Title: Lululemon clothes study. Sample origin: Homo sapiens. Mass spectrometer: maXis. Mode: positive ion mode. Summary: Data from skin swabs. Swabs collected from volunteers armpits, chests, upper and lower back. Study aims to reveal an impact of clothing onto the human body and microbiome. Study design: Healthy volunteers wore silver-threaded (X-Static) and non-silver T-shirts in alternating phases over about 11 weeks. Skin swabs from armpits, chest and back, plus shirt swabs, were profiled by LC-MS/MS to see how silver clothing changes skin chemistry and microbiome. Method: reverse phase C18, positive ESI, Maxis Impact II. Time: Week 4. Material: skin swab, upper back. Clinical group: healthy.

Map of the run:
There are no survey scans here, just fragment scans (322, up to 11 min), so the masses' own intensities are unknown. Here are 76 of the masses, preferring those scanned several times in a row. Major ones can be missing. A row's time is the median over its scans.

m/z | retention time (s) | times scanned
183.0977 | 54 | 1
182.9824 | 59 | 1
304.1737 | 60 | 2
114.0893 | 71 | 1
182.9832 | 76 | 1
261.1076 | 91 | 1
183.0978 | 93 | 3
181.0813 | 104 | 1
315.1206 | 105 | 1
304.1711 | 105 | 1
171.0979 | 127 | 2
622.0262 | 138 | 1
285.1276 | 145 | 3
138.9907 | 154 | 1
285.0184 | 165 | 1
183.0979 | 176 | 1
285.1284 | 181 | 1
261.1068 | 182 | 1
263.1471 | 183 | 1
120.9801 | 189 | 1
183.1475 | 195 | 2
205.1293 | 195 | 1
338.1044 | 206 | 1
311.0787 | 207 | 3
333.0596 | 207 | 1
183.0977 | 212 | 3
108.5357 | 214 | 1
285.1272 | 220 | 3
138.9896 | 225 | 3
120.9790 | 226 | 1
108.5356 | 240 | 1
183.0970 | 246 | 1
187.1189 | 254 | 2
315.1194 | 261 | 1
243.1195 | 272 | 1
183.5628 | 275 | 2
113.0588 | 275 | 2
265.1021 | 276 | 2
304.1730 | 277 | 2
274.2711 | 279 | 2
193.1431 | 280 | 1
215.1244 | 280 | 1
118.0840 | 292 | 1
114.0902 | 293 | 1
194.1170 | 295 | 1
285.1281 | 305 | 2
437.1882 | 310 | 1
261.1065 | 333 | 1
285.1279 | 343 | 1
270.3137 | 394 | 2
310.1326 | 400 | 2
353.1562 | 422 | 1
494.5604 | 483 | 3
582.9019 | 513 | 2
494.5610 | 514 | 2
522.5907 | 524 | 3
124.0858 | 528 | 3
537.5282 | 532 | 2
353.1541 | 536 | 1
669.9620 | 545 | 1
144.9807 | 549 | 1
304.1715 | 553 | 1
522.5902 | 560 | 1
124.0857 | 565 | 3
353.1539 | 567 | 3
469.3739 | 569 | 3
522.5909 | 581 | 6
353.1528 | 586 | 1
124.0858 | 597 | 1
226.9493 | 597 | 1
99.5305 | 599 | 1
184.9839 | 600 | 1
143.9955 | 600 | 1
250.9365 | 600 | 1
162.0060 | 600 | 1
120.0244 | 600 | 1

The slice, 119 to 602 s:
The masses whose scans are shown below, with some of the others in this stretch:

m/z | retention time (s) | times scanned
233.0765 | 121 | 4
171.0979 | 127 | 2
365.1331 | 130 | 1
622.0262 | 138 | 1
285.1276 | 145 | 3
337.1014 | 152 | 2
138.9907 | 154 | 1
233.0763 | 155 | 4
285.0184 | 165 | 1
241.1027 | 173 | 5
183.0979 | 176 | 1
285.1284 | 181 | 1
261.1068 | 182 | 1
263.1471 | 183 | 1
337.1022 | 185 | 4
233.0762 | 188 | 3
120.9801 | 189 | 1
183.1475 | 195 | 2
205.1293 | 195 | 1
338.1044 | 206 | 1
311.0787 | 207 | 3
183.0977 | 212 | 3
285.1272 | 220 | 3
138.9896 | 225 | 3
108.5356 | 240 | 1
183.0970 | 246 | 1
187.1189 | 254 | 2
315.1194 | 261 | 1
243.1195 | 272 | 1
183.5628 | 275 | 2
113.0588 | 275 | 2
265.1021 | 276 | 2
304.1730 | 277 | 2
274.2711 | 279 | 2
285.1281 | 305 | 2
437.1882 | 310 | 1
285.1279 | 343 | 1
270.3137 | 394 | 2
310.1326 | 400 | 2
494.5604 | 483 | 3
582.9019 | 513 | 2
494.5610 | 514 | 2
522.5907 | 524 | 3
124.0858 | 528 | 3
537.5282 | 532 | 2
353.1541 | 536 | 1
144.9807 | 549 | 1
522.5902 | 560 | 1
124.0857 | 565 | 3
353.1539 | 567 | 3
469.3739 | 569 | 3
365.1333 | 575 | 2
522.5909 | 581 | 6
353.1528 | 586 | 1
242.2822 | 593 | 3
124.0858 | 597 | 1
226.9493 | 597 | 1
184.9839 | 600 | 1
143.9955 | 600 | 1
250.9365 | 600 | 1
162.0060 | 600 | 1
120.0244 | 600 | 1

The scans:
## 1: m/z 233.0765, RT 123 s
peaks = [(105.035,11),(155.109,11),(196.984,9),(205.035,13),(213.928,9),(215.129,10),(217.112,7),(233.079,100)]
Best ion formula, uncertain: C11H14NaO4+. Another ion of the same compound would help confirm this.

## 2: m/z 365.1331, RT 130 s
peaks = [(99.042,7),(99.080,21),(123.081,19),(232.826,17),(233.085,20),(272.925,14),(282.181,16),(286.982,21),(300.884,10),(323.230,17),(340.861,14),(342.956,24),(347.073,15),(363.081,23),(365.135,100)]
Best ion formula, uncertain: C20H22NaO5+. Another ion of the same compound would help confirm this.

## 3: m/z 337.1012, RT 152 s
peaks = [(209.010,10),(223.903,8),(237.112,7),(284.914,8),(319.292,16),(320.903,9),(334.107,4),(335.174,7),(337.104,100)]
Best ion formula, uncertain: C18H18NaO5+. Another ion of the same compound would help confirm this.

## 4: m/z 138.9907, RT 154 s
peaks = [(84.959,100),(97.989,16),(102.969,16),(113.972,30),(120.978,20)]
Probably not a sample metabolite as such: calcium adduct ion, CaCH7O5+. This scan alone may not settle the call. Confidence 0.75.

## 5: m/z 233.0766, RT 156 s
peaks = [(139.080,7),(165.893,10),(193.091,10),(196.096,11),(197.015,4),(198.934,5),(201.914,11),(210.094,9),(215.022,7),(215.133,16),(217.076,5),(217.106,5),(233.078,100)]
Best ion formula, uncertain: C11H14NaO4+. Another ion of the same compound would help confirm this.

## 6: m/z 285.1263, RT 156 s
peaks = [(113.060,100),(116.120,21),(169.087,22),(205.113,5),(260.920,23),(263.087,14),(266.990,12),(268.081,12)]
Tentatively Articaine, CCCNC(C)C(=O)Nc1c(C)csc1C(=O)OC (C13H20N2O3S, [M+H]+). This scan alone may not settle the call. Confidence 0.56.
Possible structures for C13H20N2O3S [M+H]+ (probability): Articaine, CCCNC(C)C(=O)Nc1c(C)csc1C(=O)OC 0.56 | something else 0.44
Fragment ions: 113.060 = C6H9O2+ | 169.087 = C9H13O3+

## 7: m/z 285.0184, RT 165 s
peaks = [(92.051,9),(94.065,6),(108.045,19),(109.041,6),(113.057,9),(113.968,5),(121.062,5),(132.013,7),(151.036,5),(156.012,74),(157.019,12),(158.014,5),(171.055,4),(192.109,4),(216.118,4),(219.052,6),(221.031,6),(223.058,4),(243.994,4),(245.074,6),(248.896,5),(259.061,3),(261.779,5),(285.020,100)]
Likely Sulfachloropyridazine, Nc1ccc(S(=O)(=O)Nc2ccc(Cl)nn2)cc1 or a close isomer (C10H9ClN4O2S, [M+H]+). Confidence 0.83.
Possible structures for C10H9ClN4O2S [M+H]+ (probability): Sulfachloropyridazine, Nc1ccc(S(=O)(=O)Nc2ccc(Cl)nn2)cc1 0.33 | Sulfaclozine, Nc1ccc(S(=O)(=O)Nc2cncc(Cl)n2)cc1 0.23 | sulfachlorpyrazine, Nc1ccc(S(=O)(=O)Nc2cnc(Cl)cn2)cc1 0.03 | something else 0.41
Fragment ions: 94.065 = C6H8N+ | 108.045 = C6H6NO+ | 156.012 = C6H6NO2S+ | 157.019 = C4H5N4OS+ | 171.055 = C10H7N2O+ | 243.994 = C8H7ClN3O2S+ (C2H3N lost) | 285.020 = C10H10ClN4O2S+ precursor

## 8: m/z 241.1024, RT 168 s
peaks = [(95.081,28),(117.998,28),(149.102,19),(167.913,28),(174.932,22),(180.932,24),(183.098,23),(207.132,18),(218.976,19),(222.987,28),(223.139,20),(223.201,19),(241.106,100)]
Best ion formula, uncertain: C10H18NaO5+. Another ion of the same compound would help confirm this.

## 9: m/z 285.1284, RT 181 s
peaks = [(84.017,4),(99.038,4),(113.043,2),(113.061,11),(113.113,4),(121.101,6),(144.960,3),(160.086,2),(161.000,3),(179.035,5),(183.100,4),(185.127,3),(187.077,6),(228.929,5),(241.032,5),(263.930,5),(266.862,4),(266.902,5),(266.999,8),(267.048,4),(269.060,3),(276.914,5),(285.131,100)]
Best ion formula, uncertain: C12H22NaO6+. Another ion of the same compound would help confirm this.

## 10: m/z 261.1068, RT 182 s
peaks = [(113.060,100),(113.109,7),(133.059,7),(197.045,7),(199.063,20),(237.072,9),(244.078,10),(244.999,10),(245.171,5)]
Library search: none. Formula candidates: C11H13N6O2+, score 0.09. Fragments with one fitting formula: 113.109 C6H13N2+.

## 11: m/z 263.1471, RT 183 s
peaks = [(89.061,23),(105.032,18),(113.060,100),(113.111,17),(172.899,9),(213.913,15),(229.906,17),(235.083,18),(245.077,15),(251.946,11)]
Probably MG 9:1;O2, C12H22O6, as [M+H]+. This scan alone may not settle the call. Confidence 0.77.
Fragment ions: 89.061 = C4H9O2+ | 105.032 = C7H5O+ | 113.060 = C6H9O2+

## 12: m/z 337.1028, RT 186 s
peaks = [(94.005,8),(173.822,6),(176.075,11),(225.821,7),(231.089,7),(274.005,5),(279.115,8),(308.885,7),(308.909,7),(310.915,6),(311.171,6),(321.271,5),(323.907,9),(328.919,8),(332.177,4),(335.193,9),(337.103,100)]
Best ion formula, uncertain: C18H18NaO5+. Another ion of the same compound would help confirm this.

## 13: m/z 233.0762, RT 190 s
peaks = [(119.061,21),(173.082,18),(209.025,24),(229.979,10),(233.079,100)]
Best ion formula, uncertain: C11H14NaO4+. Another ion of the same compound would help confirm this.

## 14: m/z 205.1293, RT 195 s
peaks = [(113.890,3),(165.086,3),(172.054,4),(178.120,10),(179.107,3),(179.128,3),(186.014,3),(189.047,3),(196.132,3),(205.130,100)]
Best ion formula, uncertain: C10H18N2NaO+. This scan alone may not settle the call.

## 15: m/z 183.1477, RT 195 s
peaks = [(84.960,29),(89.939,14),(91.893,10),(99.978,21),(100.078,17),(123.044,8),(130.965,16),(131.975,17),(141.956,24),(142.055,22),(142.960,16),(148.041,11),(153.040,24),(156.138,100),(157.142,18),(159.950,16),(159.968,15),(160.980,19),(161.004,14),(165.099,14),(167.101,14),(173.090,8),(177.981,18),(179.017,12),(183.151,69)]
Ion formula C10H19N2O+; adduct and structure open. This scan alone may not settle the call.

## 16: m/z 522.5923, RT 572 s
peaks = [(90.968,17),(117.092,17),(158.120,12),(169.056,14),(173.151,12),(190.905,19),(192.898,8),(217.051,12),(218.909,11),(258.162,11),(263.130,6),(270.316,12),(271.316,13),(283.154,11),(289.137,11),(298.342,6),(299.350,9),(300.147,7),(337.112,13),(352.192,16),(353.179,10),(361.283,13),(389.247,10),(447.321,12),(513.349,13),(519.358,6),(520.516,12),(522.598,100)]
Best ion formula, uncertain: C36H76N+. This scan alone may not settle the call. Some main peaks are unassigned, so the spectrum may be mixed.

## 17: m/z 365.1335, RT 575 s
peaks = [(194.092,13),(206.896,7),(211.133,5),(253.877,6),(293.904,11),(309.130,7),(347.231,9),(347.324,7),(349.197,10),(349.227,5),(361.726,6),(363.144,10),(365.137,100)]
Best ion formula, uncertain: C20H22NaO5+. Another ion of the same compound would help confirm this.

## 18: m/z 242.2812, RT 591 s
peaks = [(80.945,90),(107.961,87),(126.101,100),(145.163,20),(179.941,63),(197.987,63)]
Best ion formula, uncertain: C16H36N+. This scan alone may not settle the call.

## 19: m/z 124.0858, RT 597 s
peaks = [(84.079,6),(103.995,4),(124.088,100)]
Ion C6H10N3+, likely [M+H]+ of C6H9N3; structure open. This scan alone may not settle the call. Confidence 0.78.
Possible structures for C6H9N3 [M+H]+ (probability): 3,3'-Iminobispropanenitrile, N#CCCNCCC#N 0.30 | N-methyl-2-methylidene-1H-pyrimidin-4-imine, C=C1NC=CC(=NC)N1 0.04 | 2,5-dimethylpyrimidin-4-amine, Cc1ncc(C)c(N)n1 0.04 | something else 0.62
Fragment ions: 84.079 = C5H10N+ (CN2 lost) | 124.088 = C6H10N3+ precursor

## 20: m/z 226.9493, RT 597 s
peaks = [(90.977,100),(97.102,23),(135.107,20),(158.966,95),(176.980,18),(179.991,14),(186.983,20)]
Reads as salt cluster ion. This scan alone may not settle the call. Confidence 0.95.

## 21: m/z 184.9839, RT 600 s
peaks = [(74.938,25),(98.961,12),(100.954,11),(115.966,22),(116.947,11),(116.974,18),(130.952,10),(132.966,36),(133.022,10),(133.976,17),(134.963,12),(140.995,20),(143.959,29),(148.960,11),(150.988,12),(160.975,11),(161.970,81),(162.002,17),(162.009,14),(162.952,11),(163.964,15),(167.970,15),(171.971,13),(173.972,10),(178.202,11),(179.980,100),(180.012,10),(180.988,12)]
Reads as inorganic or metal-containing ion. This scan alone may not settle the call. Confidence 0.78.

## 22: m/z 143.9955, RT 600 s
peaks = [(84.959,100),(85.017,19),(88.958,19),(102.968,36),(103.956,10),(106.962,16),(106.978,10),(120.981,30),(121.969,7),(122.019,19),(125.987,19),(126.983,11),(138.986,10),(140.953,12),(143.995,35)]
Reads as inorganic or metal-containing ion. Confidence 0.80.

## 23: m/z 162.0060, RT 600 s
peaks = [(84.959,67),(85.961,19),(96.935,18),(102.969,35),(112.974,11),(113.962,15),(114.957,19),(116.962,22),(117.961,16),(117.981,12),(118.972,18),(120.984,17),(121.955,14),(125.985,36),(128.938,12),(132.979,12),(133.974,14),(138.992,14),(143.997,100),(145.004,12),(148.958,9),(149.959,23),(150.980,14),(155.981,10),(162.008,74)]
Reads as inorganic or metal-containing ion. This scan alone may not settle the call. Confidence 0.61.

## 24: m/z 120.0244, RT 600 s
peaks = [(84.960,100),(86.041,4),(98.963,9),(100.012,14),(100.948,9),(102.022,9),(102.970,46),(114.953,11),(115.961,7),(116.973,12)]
Reads as inorganic or metal-containing ion. Confidence 0.80.

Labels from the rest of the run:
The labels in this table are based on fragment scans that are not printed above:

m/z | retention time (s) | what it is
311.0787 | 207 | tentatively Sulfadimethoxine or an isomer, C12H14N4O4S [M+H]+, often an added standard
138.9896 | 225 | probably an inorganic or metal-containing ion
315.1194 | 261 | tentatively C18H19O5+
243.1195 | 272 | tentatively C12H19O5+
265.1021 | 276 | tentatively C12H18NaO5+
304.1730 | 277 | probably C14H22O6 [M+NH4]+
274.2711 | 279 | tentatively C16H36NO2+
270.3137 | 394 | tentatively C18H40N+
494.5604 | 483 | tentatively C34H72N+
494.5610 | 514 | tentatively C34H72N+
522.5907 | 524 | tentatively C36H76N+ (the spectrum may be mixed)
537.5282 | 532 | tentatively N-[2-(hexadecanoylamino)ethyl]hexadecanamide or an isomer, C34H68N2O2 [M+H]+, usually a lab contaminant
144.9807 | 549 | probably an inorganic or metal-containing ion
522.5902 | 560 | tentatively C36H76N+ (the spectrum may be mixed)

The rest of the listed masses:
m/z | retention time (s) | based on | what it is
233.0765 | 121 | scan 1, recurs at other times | tentatively C11H14NaO4+ (perhaps background, or a peak's tail)
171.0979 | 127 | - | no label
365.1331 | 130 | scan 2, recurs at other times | tentatively C20H22NaO5+ (perhaps background, or a peak's tail)
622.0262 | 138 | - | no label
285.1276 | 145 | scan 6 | tentatively Articaine, C13H20N2O3S [M+H]+
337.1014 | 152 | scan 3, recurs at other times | tentatively C18H18NaO5+ (perhaps background, or a peak's tail)
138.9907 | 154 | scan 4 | probably a calcium adduct ion
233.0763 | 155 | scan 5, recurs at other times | tentatively C11H14NaO4+ (perhaps background, or a peak's tail)
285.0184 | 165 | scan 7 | likely Sulfachloropyridazine or an isomer, C10H9ClN4O2S [M+H]+, often an added standard
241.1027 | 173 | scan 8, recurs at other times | tentatively C10H18NaO5+ (perhaps background, or a peak's tail)
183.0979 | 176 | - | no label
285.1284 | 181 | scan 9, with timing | probably [M+Na]+ of the molecule that gives 263.1471 (likely MG 9:1;O2)
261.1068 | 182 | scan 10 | no label
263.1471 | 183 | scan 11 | likely MG 9:1;O2, C12H22O6 [M+H]+
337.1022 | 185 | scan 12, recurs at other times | tentatively C18H18NaO5+ (perhaps background, or a peak's tail)
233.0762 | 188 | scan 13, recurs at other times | tentatively C11H14NaO4+ (perhaps background, or a peak's tail)
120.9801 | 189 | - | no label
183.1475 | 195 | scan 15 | probably C10H19N2O+
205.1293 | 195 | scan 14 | tentatively C10H18N2NaO+
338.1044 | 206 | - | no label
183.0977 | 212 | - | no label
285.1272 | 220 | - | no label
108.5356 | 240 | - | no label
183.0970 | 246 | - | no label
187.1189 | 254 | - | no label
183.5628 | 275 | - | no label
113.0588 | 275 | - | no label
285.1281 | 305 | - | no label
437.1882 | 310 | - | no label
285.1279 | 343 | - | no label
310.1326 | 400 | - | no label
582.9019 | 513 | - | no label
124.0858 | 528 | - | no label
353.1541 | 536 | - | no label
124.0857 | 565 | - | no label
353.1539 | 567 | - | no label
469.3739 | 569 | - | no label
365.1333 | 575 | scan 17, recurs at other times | tentatively C20H22NaO5+ (perhaps background, or a peak's tail)
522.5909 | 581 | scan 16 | tentatively C36H76N+ (the spectrum may be mixed)
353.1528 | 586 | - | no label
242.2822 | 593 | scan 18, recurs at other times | tentatively C16H36N+ (perhaps background, or a peak's tail)
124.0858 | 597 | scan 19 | probably C6H9N3 [M+H]+
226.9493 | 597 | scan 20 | probably a salt cluster ion
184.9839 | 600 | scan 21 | probably an inorganic or metal-containing ion
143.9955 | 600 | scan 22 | probably an inorganic or metal-containing ion
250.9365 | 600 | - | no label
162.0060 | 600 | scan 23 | probably an inorganic or metal-containing ion
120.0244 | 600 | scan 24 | probably an inorganic or metal-containing ion

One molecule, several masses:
- At 183 s, 2 masses probably come from one molecule, likely MG 9:1;O2 (C12H22O6): 263.1471 [M+H]+ and 285.1284 [M+Na]+.